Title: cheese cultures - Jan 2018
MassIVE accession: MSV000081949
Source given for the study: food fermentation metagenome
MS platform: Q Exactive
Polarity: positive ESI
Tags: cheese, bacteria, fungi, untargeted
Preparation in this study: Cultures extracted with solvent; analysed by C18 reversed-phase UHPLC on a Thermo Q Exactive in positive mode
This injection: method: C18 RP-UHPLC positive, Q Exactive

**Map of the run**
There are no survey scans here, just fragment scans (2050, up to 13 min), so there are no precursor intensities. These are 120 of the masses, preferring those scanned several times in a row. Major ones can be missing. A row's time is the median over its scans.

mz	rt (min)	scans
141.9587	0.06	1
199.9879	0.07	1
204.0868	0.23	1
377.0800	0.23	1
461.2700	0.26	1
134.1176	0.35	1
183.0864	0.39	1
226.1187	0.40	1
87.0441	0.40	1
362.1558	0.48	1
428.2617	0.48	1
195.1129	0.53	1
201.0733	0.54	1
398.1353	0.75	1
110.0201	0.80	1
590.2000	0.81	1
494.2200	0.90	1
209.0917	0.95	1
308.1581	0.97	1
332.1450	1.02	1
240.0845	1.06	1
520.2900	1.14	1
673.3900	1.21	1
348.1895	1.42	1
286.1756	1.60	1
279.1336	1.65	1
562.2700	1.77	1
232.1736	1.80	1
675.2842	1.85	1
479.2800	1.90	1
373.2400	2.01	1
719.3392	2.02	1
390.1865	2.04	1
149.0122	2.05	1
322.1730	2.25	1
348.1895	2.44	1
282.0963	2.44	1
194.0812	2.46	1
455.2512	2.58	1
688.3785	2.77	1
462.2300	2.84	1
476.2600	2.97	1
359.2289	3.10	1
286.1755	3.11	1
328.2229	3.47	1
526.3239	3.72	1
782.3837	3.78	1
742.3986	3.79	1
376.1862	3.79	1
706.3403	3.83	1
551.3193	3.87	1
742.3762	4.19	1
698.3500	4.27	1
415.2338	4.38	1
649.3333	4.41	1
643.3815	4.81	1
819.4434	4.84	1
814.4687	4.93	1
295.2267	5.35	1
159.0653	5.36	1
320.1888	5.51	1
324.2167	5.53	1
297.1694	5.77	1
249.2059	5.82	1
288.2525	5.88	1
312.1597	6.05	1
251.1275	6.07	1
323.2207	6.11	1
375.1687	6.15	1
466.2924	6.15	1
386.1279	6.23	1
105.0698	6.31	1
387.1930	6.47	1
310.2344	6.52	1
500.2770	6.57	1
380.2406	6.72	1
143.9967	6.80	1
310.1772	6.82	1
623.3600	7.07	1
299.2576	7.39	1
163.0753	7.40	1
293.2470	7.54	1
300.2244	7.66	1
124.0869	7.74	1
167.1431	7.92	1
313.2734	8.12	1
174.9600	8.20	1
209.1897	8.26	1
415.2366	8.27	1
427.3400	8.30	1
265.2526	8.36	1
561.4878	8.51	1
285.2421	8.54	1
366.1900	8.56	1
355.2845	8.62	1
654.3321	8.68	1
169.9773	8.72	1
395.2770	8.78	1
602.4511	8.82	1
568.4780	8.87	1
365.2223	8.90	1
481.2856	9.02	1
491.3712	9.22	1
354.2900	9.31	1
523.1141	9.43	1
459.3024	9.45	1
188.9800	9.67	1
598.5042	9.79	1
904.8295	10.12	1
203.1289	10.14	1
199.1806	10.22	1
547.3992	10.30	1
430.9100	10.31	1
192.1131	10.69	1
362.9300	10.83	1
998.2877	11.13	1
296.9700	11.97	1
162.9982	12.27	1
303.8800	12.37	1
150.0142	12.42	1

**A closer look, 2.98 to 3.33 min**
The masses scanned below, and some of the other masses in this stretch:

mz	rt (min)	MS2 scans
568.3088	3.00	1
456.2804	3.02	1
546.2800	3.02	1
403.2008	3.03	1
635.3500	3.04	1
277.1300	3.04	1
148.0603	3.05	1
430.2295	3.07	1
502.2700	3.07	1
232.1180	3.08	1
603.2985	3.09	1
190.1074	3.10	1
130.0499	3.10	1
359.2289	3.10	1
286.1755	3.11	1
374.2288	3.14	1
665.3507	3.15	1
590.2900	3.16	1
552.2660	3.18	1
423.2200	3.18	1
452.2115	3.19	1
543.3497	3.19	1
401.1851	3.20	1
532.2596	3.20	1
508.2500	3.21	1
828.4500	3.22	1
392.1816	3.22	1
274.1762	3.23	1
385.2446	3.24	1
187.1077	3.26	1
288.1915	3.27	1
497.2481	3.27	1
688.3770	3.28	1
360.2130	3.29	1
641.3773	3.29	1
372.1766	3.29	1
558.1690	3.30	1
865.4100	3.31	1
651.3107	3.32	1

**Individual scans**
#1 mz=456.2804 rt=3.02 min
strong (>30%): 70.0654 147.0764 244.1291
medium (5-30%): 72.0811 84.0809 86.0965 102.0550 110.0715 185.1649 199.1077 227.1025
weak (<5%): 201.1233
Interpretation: The ion is C21H38N5O6+.
Fragment ions:
- 70.0654: C4H8N+
- 72.0811: C4H10N+
- 84.0809: C5H10N+
- 86.0965: C5H12N+
- 102.0550: C4H8NO2+
- 110.0715: C5H8N3+
- 147.0764: C5H11N2O3+
- 185.1649: C10H21N2O+
- 199.1077: C9H15N2O3+
- 201.1233: C9H17N2O3+
- 227.1025: C10H15N2O4+
- 244.1291: C10H18N3O4+

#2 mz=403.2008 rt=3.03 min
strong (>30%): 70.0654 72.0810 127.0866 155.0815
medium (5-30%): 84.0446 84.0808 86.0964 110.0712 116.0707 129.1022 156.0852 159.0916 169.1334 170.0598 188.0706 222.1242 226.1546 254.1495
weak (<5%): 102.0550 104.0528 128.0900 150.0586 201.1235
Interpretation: Likely formula C17H30N4O5S ([M+H]+, ion C17H31N4O5S+). Likely class: Polypeptides.
Structure candidates for C17H30N4O5S [M+H]+, most likely first:
- CSCCC(NC(=O)C(NC(=O)C1CCCN1C(=O)CN)C(C)C)C(=O)O (in silico): 12%
- CSCCC(NC(=O)C(NC(=O)CNC(=O)C1CCCN1)C(C)C)C(=O)O (in silico): 6%
- not listed: 82%
Fragment ions:
- 70.0654: C4H8N+
- 72.0810: C4H10N+
- 84.0446: C4H6NO+
- 84.0808: C5H10N+
- 86.0964: C5H12N+
- 102.0550: C4H8NO2+
- 104.0528: C4H10NS+
- 110.0712: C5H8N3+
- 116.0707: C5H10NO2+
- 127.0866: C6H11N2O+
- 129.1022: C6H13N2O+
- 150.0586: C5H12NO2S+
- 155.0815: C7H11N2O2+
- 159.0916: C10H11N2+
- 169.1334: C9H17N2O+
- 188.0706: C11H10NO2+
- 201.1235: C9H17N2O3+
- 222.1242: C11H16N3O2+
- 226.1546: C11H20N3O2+
- 254.1495: C12H20N3O3+

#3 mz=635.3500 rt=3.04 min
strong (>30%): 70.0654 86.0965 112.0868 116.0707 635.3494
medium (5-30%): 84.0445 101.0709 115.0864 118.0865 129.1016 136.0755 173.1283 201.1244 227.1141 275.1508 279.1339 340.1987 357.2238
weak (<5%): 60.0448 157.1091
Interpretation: Likely formula C29H46N8O8 ([M+H]+, ion C29H47N8O8+).
Fragment ions:
- 60.0448: C2H6NO+
- 70.0654: C4H8N+
- 84.0445: C4H6NO+
- 86.0965: C5H12N+
- 101.0709: C4H9N2O+
- 112.0868: C5H10N3+
- 115.0864: C5H11N2O+
- 116.0707: C5H10NO2+
- 118.0865: C5H12NO2+
- 129.1016: C6H13N2O+
- 136.0755: C8H10NO+
- 157.1091: C6H13N4O+
- 173.1283: C8H17N2O2+
- 227.1141: C9H15N4O3+
- 275.1508: C14H19N4O2+
- 279.1339: C14H19N2O4+
- 340.1987: C15H26N5O4+
- 635.3494: C29H47N8O8+ precursor

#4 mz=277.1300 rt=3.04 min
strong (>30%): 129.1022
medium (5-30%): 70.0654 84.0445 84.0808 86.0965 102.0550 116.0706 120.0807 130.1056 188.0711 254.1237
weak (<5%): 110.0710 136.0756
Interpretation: By mass alone: 129.1022 C6H13N2O+, 120.0807 C8H10N+, 116.0706 C5H10NO2+, 102.0550 C4H8NO2+, 86.0965 C5H12N+, 84.0808 C5H10N+, 84.0445 C4H6NO+, 70.0654 C4H8N+. Commonly read as 120.0807 (phenylalanine immonium), 86.0965 (leucine or isoleucine immonium), 84.0808 (lysine or pipecolate immonium), though other structures fit. Candidate ion formulas, none certain: C13H17N4O3+, score 0.22. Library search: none.

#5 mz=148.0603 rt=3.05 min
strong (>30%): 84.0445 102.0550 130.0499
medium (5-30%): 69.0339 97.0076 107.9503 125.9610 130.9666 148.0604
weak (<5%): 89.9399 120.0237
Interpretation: glutamic acid, C5H9NO4, [M+H]+, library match (level 2). SMILES NC(CCC(=O)O)C(=O)O.
Fragment ions:
- 84.0445: C4H6NO+
- 102.0550: C4H8NO2+
- 130.0499: C5H8NO3+
- 148.0604: C5H10NO4+ precursor

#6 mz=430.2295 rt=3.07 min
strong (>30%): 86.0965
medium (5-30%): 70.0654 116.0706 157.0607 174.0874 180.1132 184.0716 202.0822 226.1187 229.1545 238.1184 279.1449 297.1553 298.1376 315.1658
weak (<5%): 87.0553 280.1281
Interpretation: Likely formula C18H31N5O7 ([M+H]+, ion C18H32N5O7+).
Fragment ions:
- 70.0654: C4H8N+
- 86.0965: C5H12N+
- 87.0553: C3H7N2O+
- 116.0706: C5H10NO2+
- 157.0607: C6H9N2O3+
- 174.0874: C6H12N3O3+
- 180.1132: C9H14N3O+
- 184.0716: C7H10N3O3+
- 202.0822: C7H12N3O4+
- 226.1187: C10H16N3O3+
- 229.1545: C11H21N2O3+
- 238.1184: C11H16N3O3+
- 280.1281: C13H18N3O4+
- 297.1553: C13H21N4O4+
- 315.1658: C13H23N4O5+

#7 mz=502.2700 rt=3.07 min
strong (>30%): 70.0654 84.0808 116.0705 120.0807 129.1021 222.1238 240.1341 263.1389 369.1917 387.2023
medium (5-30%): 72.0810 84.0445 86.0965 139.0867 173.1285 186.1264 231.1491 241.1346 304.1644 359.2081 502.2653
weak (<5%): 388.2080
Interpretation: By mass alone: 173.1285 C8H17N2O2+, 139.0867 C7H11N2O+, 129.1021 C6H13N2O+, 120.0807 C8H10N+, 116.0705 C5H10NO2+, 86.0965 C5H12N+, 84.0808 C5H10N+, 84.0445 C4H6NO+, 72.0810 C4H10N+, 70.0654 C4H8N+. Commonly read as 120.0807 (phenylalanine immonium), 86.0965 (leucine or isoleucine immonium), 84.0808 (lysine or pipecolate immonium), though other structures fit. Candidate ion formulas, none certain: C22H40N5O6S+, score 0.10. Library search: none.

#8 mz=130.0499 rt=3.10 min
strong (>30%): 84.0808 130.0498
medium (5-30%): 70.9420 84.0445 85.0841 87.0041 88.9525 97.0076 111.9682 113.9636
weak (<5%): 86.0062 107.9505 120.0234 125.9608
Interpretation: Comes out with scan 5, and the two masses fit one molecule, C5H9NO4, as [M+H]+ there and [M+H-H2O]+ here. So this ion is probably C5H8NO3+.

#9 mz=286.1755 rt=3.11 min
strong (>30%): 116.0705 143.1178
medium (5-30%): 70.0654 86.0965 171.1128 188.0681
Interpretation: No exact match. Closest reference: Valylproline, CC(C)C(N)C(=O)N1CCCC1C(=O)O ([M+H]+ 215.1390), shifted by +71.0371 (+C3H5NO). So [M+H]+ of C13H23N3O4. The formula is firmer than the structure.
Fragment ions:
- 70.0654: C4H8N+
- 86.0965: C5H12N+
- 116.0705: C5H10NO2+
- 143.1178: C7H15N2O+

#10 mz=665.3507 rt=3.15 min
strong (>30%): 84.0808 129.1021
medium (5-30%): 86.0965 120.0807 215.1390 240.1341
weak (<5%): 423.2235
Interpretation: Likely formula C31H48N6O10 ([M+H]+, ion C31H49N6O10+). Likely class: Carboxylic acids and derivatives.
Structure candidates for C31H48N6O10 [M+H]+, most likely first:
- CCC(C)C(NC(=O)C(N)CCC(=O)O)C(=O)NC(CCC(=O)O)C(=O)NC(CCCCN)C(=O)NC(Cc1ccccc1)C(=O)O (in silico): 21%
- not listed: 79%
Fragment ions:
- 84.0808: C5H10N+
- 86.0965: C5H12N+
- 120.0807: C8H10N+
- 129.1021: C6H13N2O+
- 215.1390: C10H19N2O3+
- 240.1341: C11H18N3O3+

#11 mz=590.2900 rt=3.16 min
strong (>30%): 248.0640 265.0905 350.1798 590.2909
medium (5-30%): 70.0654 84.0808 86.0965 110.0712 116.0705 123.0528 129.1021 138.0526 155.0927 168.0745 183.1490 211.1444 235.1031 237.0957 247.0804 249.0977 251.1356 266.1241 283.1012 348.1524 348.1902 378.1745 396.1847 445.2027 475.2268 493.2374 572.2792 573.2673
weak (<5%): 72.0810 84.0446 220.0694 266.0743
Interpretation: Likely formula C25H41N7O8 ([M+Na]+, ion C25H41N7NaO8+). Likely class: Polypeptides.
Structure candidates for C25H41N7O8 [M+Na]+, most likely first:
- CCC(C)C(NC(=O)C(CC(N)=O)NC(=O)C(N)CCC(N)=O)C(=O)N1CCCC1C(=O)N1CCCC1C(=O)O: 14%
- CC(C)CC(NC(=O)C(CC(N)=O)NC(=O)C(N)CCC(N)=O)C(=O)N1CCCC1C(=O)N1CCCC1C(=O)O (in silico): 5%
- not listed: 81%
Fragment ions:
- 70.0654: C4H8N+
- 72.0810: C4H10N+
- 84.0446: C4H6NO+
- 84.0808: C5H10N+
- 86.0965: C5H12N+
- 110.0712: C5H8N3+
- 116.0705: C5H10NO2+
- 123.0528: C4H8N2NaO+
- 129.1021: C6H13N2O+
- 155.0927: C6H11N4O+
- 168.0745: C5H11N3NaO2+
- 183.1490: C10H19N2O+
- 211.1444: C11H19N2O2+
- 220.0694: C8H11N3NaO3+
- 235.1031: C7H15N4O5+
- 237.0957: C8H14N4NaO3+
- 248.0640: C9H11N3NaO4+
- 266.0743: C9H13N3NaO5+
- 283.1012: C9H16N4NaO5+
- 475.2268: C20H32N6NaO6+
- 493.2374: C20H34N6NaO7+
- 572.2792: C25H39N7NaO7+
- 590.2909: C25H41N7NaO8+ precursor

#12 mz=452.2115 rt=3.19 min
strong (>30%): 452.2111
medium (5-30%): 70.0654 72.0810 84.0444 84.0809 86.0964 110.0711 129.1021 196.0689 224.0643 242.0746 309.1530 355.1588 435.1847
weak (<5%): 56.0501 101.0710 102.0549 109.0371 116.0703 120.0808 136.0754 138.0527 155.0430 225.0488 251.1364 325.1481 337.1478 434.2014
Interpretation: Tentative composition C18H31N5NaO7+. Another ion of the same compound would help confirm this.
Fragment ions:
- 56.0501: C3H6N+
- 70.0654: C4H8N+
- 72.0810: C4H10N+
- 84.0444: C4H6NO+
- 84.0809: C5H10N+
- 86.0964: C5H12N+
- 101.0710: C4H9N2O+
- 102.0549: C4H8NO2+
- 109.0371: C3H6N2NaO+
- 110.0711: C5H8N3+
- 116.0703: C5H10NO2+
- 120.0808: C8H10N+
- 129.1021: C6H13N2O+
- 136.0754: C8H10NO+
- 138.0527: C5H9NNaO2+
- 155.0430: C4H8N2NaO3+
- 196.0689: C6H11N3NaO3+
- 224.0643: C7H11N3NaO4+
- 225.0488: C7H10N2NaO5+
- 242.0746: C7H13N3NaO5+
- 251.1364: C11H20N2NaO3+
- 309.1530: C12H22N4NaO4+
- 325.1481: C12H22N4NaO5+
- 337.1478: C13H22N4NaO5+
- 355.1588: C13H24N4NaO6+
- 434.2014: C18H29N5NaO6+
- 435.1847: C18H28N4NaO7+
- 452.2111: C18H31N5NaO7+ precursor

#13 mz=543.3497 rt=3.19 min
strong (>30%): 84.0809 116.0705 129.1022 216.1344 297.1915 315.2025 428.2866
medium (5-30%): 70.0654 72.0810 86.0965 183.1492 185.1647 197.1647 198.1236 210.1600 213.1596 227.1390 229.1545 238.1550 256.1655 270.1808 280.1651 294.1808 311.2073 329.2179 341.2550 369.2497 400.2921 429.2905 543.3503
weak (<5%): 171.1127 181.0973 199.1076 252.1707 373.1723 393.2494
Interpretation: Likely formula C25H46N6O7 ([M+H]+, ion C25H47N6O7+).
Fragment ions:
- 70.0654: C4H8N+
- 72.0810: C4H10N+
- 84.0809: C5H10N+
- 86.0965: C5H12N+
- 116.0705: C5H10NO2+
- 129.1022: C6H13N2O+
- 171.1127: C8H15N2O2+
- 181.0973: C9H13N2O2+
- 183.1492: C10H19N2O+
- 185.1647: C10H21N2O+
- 197.1647: C11H21N2O+
- 198.1236: C9H16N3O2+
- 199.1076: C9H15N2O3+
- 210.1600: C11H20N3O+
- 213.1596: C11H21N2O2+
- 216.1344: C9H18N3O3+
- 227.1390: C11H19N2O3+
- 229.1545: C11H21N2O3+
- 238.1550: C12H20N3O2+
- 252.1707: C13H22N3O2+
- 256.1655: C12H22N3O3+
- 270.1808: C13H24N3O3+
- 280.1651: C14H22N3O3+
- 294.1808: C15H24N3O3+
- 315.2025: C14H27N4O4+
- 329.2179: C15H29N4O4+
- 341.2550: C17H33N4O3+
- 369.2497: C18H33N4O4+
- 373.1723: C15H25N4O7+
- 393.2494: C20H33N4O4+
- 400.2921: C19H38N5O4+
- 428.2866: C20H38N5O5+
- 543.3503: C25H47N6O7+ precursor

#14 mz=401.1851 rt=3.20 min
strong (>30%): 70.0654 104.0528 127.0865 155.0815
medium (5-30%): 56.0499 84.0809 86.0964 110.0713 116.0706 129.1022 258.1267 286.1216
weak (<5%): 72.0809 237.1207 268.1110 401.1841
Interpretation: By mass alone: 155.0815 C7H11N2O2+, 129.1022 C6H13N2O+, 127.0865 C6H11N2O+, 116.0706 C5H10NO2+, 110.0713 C5H8N3+, 86.0964 C5H12N+, 84.0809 C5H10N+, 70.0654 C4H8N+, 56.0499 C3H6N+. Commonly read as 70.0654 (proline immonium), though other structures fit. Candidate ion formulas, none certain: C17H29N4O5S+, score 0.29. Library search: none.

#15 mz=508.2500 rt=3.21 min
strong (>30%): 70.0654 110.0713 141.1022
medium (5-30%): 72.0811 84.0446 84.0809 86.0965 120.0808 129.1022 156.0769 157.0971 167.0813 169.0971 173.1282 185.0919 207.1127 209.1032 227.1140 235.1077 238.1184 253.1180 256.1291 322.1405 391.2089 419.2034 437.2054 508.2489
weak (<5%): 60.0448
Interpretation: Likely formula C22H33N7O7 ([M+H]+, ion C22H34N7O7+). A better scan would help confirm this.
Structure candidates for C22H33N7O7 [M+H]+, most likely first:
- CCC(C)C(NC(=O)CNC(=O)C1CCC(=O)N1)C(=O)NC(Cc1cnc[nH]1)C(=O)NC(C)C(=O)O (in silico): 17%
- not listed: 83%
Fragment ions:
- 60.0448: C2H6NO+
- 70.0654: C4H8N+
- 72.0811: C4H10N+
- 84.0446: C4H6NO+
- 84.0809: C5H10N+
- 86.0965: C5H12N+
- 110.0713: C5H8N3+
- 120.0808: C8H10N+
- 129.1022: C6H13N2O+
- 141.1022: C7H13N2O+
- 156.0769: C6H10N3O2+
- 157.0971: C7H13N2O2+
- 167.0813: C8H11N2O2+
- 169.0971: C8H13N2O2+
- 173.1282: C8H17N2O2+
- 185.0919: C8H13N2O3+
- 207.1127: C11H15N2O2+
- 209.1032: C9H13N4O2+
- 227.1140: C9H15N4O3+
- 235.1077: C12H15N2O3+
- 238.1184: C11H16N3O3+
- 253.1180: C12H17N2O4+
- 256.1291: C11H18N3O4+
- 322.1405: C15H20N3O5+
- 391.2089: C18H27N6O4+
- 419.2034: C19H27N6O5+
- 508.2489: C22H34N7O7+ precursor

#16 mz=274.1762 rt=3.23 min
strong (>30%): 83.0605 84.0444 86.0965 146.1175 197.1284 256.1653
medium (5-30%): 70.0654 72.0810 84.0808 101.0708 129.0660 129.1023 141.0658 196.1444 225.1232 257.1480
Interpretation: Likely formula C12H23N3O4 ([M+H]+, ion C12H24N3O4+). Likely class: Carboxylic acids and derivatives.
Structure candidates for C12H23N3O4 [M+H]+, most likely first:
- COC(=O)C(CC(C)C)NC(=O)C(N)CCC(N)=O (in silico): 18%
- not listed: 82%
Fragment ions:
- 70.0654: C4H8N+
- 72.0810: C4H10N+
- 83.0605: C4H7N2+
- 84.0444: C4H6NO+
- 84.0808: C5H10N+
- 86.0965: C5H12N+
- 101.0708: C4H9N2O+
- 129.0660: C5H9N2O2+
- 129.1023: C6H13N2O+
- 141.0658: C6H9N2O2+
- 146.1175: C7H16NO2+
- 196.1444: C10H18N3O+
- 197.1284: C10H17N2O2+
- 225.1232: C11H17N2O3+
- 256.1653: C12H22N3O3+

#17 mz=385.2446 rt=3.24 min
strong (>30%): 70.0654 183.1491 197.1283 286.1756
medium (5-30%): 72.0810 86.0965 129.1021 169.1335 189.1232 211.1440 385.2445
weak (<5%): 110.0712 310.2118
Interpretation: Likely formula C18H32N4O5 ([M+H]+, ion C18H33N4O5+). Likely class: Polypeptides.
Structure candidates for C18H32N4O5 [M+H]+, most likely first:
- CC(C)CC(NC(=O)C1CCCN1C(=O)C(N)C(C)C)C(=O)NCC(=O)O (in silico): 14%
- CCC(C)C(NC(=O)C1CCCN1C(=O)C(N)C(C)C)C(=O)NCC(=O)O (in silico): 5%
- not listed: 81%
Fragment ions:
- 70.0654: C4H8N+
- 72.0810: C4H10N+
- 86.0965: C5H12N+
- 110.0712: C5H8N3+
- 129.1021: C6H13N2O+
- 169.1335: C9H17N2O+
- 183.1491: C10H19N2O+
- 189.1232: C8H17N2O3+
- 197.1283: C10H17N2O2+
- 211.1440: C11H19N2O2+
- 286.1756: C13H24N3O4+
- 310.2118: C16H28N3O3+
- 385.2445: C18H33N4O5+ precursor

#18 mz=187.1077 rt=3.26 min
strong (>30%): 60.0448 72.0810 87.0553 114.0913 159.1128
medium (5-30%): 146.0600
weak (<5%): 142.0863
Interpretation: The ion is C8H15N2O3+. Possibly formed in the source.
Fragment ions:
- 60.0448: C2H6NO+
- 72.0810: C4H10N+
- 87.0553: C3H7N2O+
- 114.0913: C6H12NO+
- 142.0863: C7H12NO2+
- 159.1128: C7H15N2O2+

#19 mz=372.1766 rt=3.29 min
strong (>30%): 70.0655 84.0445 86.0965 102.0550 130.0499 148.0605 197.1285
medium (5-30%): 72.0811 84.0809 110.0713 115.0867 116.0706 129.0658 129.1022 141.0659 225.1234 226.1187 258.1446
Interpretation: Likely formula C16H25N3O7 ([M+H]+, ion C16H26N3O7+). Likely class: Polypeptides.
Structure candidates, most likely first:
- CC(C)CC(NC(=O)C1CCC(=O)N1)C(=O)NC(CCC(=O)O)C(=O)O as [M+H]+ (in silico): 15%
- Glu-Leu-Glu, CC(C)CC(NC(=O)C(N)CCC(=O)O)C(=O)NC(CCC(=O)O)C(=O)O as [M+H-H2O]+: 10%
- not listed: 75%
Fragment ions:
- 70.0655: C4H8N+
- 72.0811: C4H10N+
- 84.0445: C4H6NO+
- 84.0809: C5H10N+
- 86.0965: C5H12N+
- 102.0550: C4H8NO2+
- 110.0713: C5H8N3+
- 115.0867: C5H11N2O+
- 116.0706: C5H10NO2+
- 129.0658: C5H9N2O2+
- 129.1022: C6H13N2O+
- 130.0499: C5H8NO3+
- 141.0659: C6H9N2O2+
- 148.0605: C5H10NO4+
- 197.1285: C10H17N2O2+
- 225.1234: C11H17N2O3+
- 226.1187: C10H16N3O3+
- 258.1446: C11H20N3O4+

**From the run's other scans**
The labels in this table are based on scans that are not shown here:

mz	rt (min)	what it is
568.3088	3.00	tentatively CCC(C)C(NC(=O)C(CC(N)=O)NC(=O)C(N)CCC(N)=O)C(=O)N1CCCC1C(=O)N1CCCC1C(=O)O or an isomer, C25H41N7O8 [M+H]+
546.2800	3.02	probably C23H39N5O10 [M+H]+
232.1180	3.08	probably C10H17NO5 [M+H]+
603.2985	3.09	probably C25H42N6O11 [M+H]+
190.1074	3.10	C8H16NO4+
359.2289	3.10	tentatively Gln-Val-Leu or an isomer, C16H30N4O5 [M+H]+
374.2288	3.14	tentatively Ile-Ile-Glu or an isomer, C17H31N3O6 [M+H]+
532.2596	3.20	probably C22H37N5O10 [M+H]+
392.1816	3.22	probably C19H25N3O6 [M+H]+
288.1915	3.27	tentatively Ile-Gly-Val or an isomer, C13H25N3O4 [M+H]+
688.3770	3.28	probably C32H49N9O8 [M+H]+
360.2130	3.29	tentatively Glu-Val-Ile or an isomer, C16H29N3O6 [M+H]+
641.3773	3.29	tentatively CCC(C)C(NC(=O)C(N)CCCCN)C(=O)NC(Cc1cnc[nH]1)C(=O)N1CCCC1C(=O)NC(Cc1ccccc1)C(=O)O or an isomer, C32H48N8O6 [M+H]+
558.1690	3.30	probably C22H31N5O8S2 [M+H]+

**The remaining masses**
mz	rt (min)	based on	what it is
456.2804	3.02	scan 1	C21H38N5O6+
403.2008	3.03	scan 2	probably C17H30N4O5S [M+H]+
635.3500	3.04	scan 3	probably C29H46N8O8 [M+H]+
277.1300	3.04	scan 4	unknown
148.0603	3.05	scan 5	putatively glutamic acid, C5H9NO4 [M+H]+
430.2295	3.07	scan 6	probably C18H31N5O7 [M+H]+
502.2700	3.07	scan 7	unknown
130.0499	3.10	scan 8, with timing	probably [M+H-H2O]+ of the molecule that gives 148.0603 (putatively glutamic acid)
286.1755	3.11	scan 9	probably C13H23N3O4 [M+H]+
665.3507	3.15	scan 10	probably C31H48N6O10 [M+H]+
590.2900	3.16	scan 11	probably C25H41N7O8 [M+Na]+
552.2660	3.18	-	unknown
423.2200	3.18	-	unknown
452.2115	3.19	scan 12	tentatively C18H31N5NaO7+
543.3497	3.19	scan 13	probably C25H46N6O7 [M+H]+
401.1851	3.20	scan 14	unknown
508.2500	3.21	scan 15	probably C22H33N7O7 [M+H]+
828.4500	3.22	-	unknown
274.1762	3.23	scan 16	probably C12H23N3O4 [M+H]+
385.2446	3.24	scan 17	probably C18H32N4O5 [M+H]+
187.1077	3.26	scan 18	C8H15N2O3+
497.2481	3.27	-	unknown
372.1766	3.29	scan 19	probably C16H25N3O7 [M+H]+
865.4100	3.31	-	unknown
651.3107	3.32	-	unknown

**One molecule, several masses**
- At 3.05 min, 2 masses probably come from one molecule, putatively glutamic acid (C5H9NO4): 148.0603 [M+H]+ and 130.0499 [M+H-H2O]+.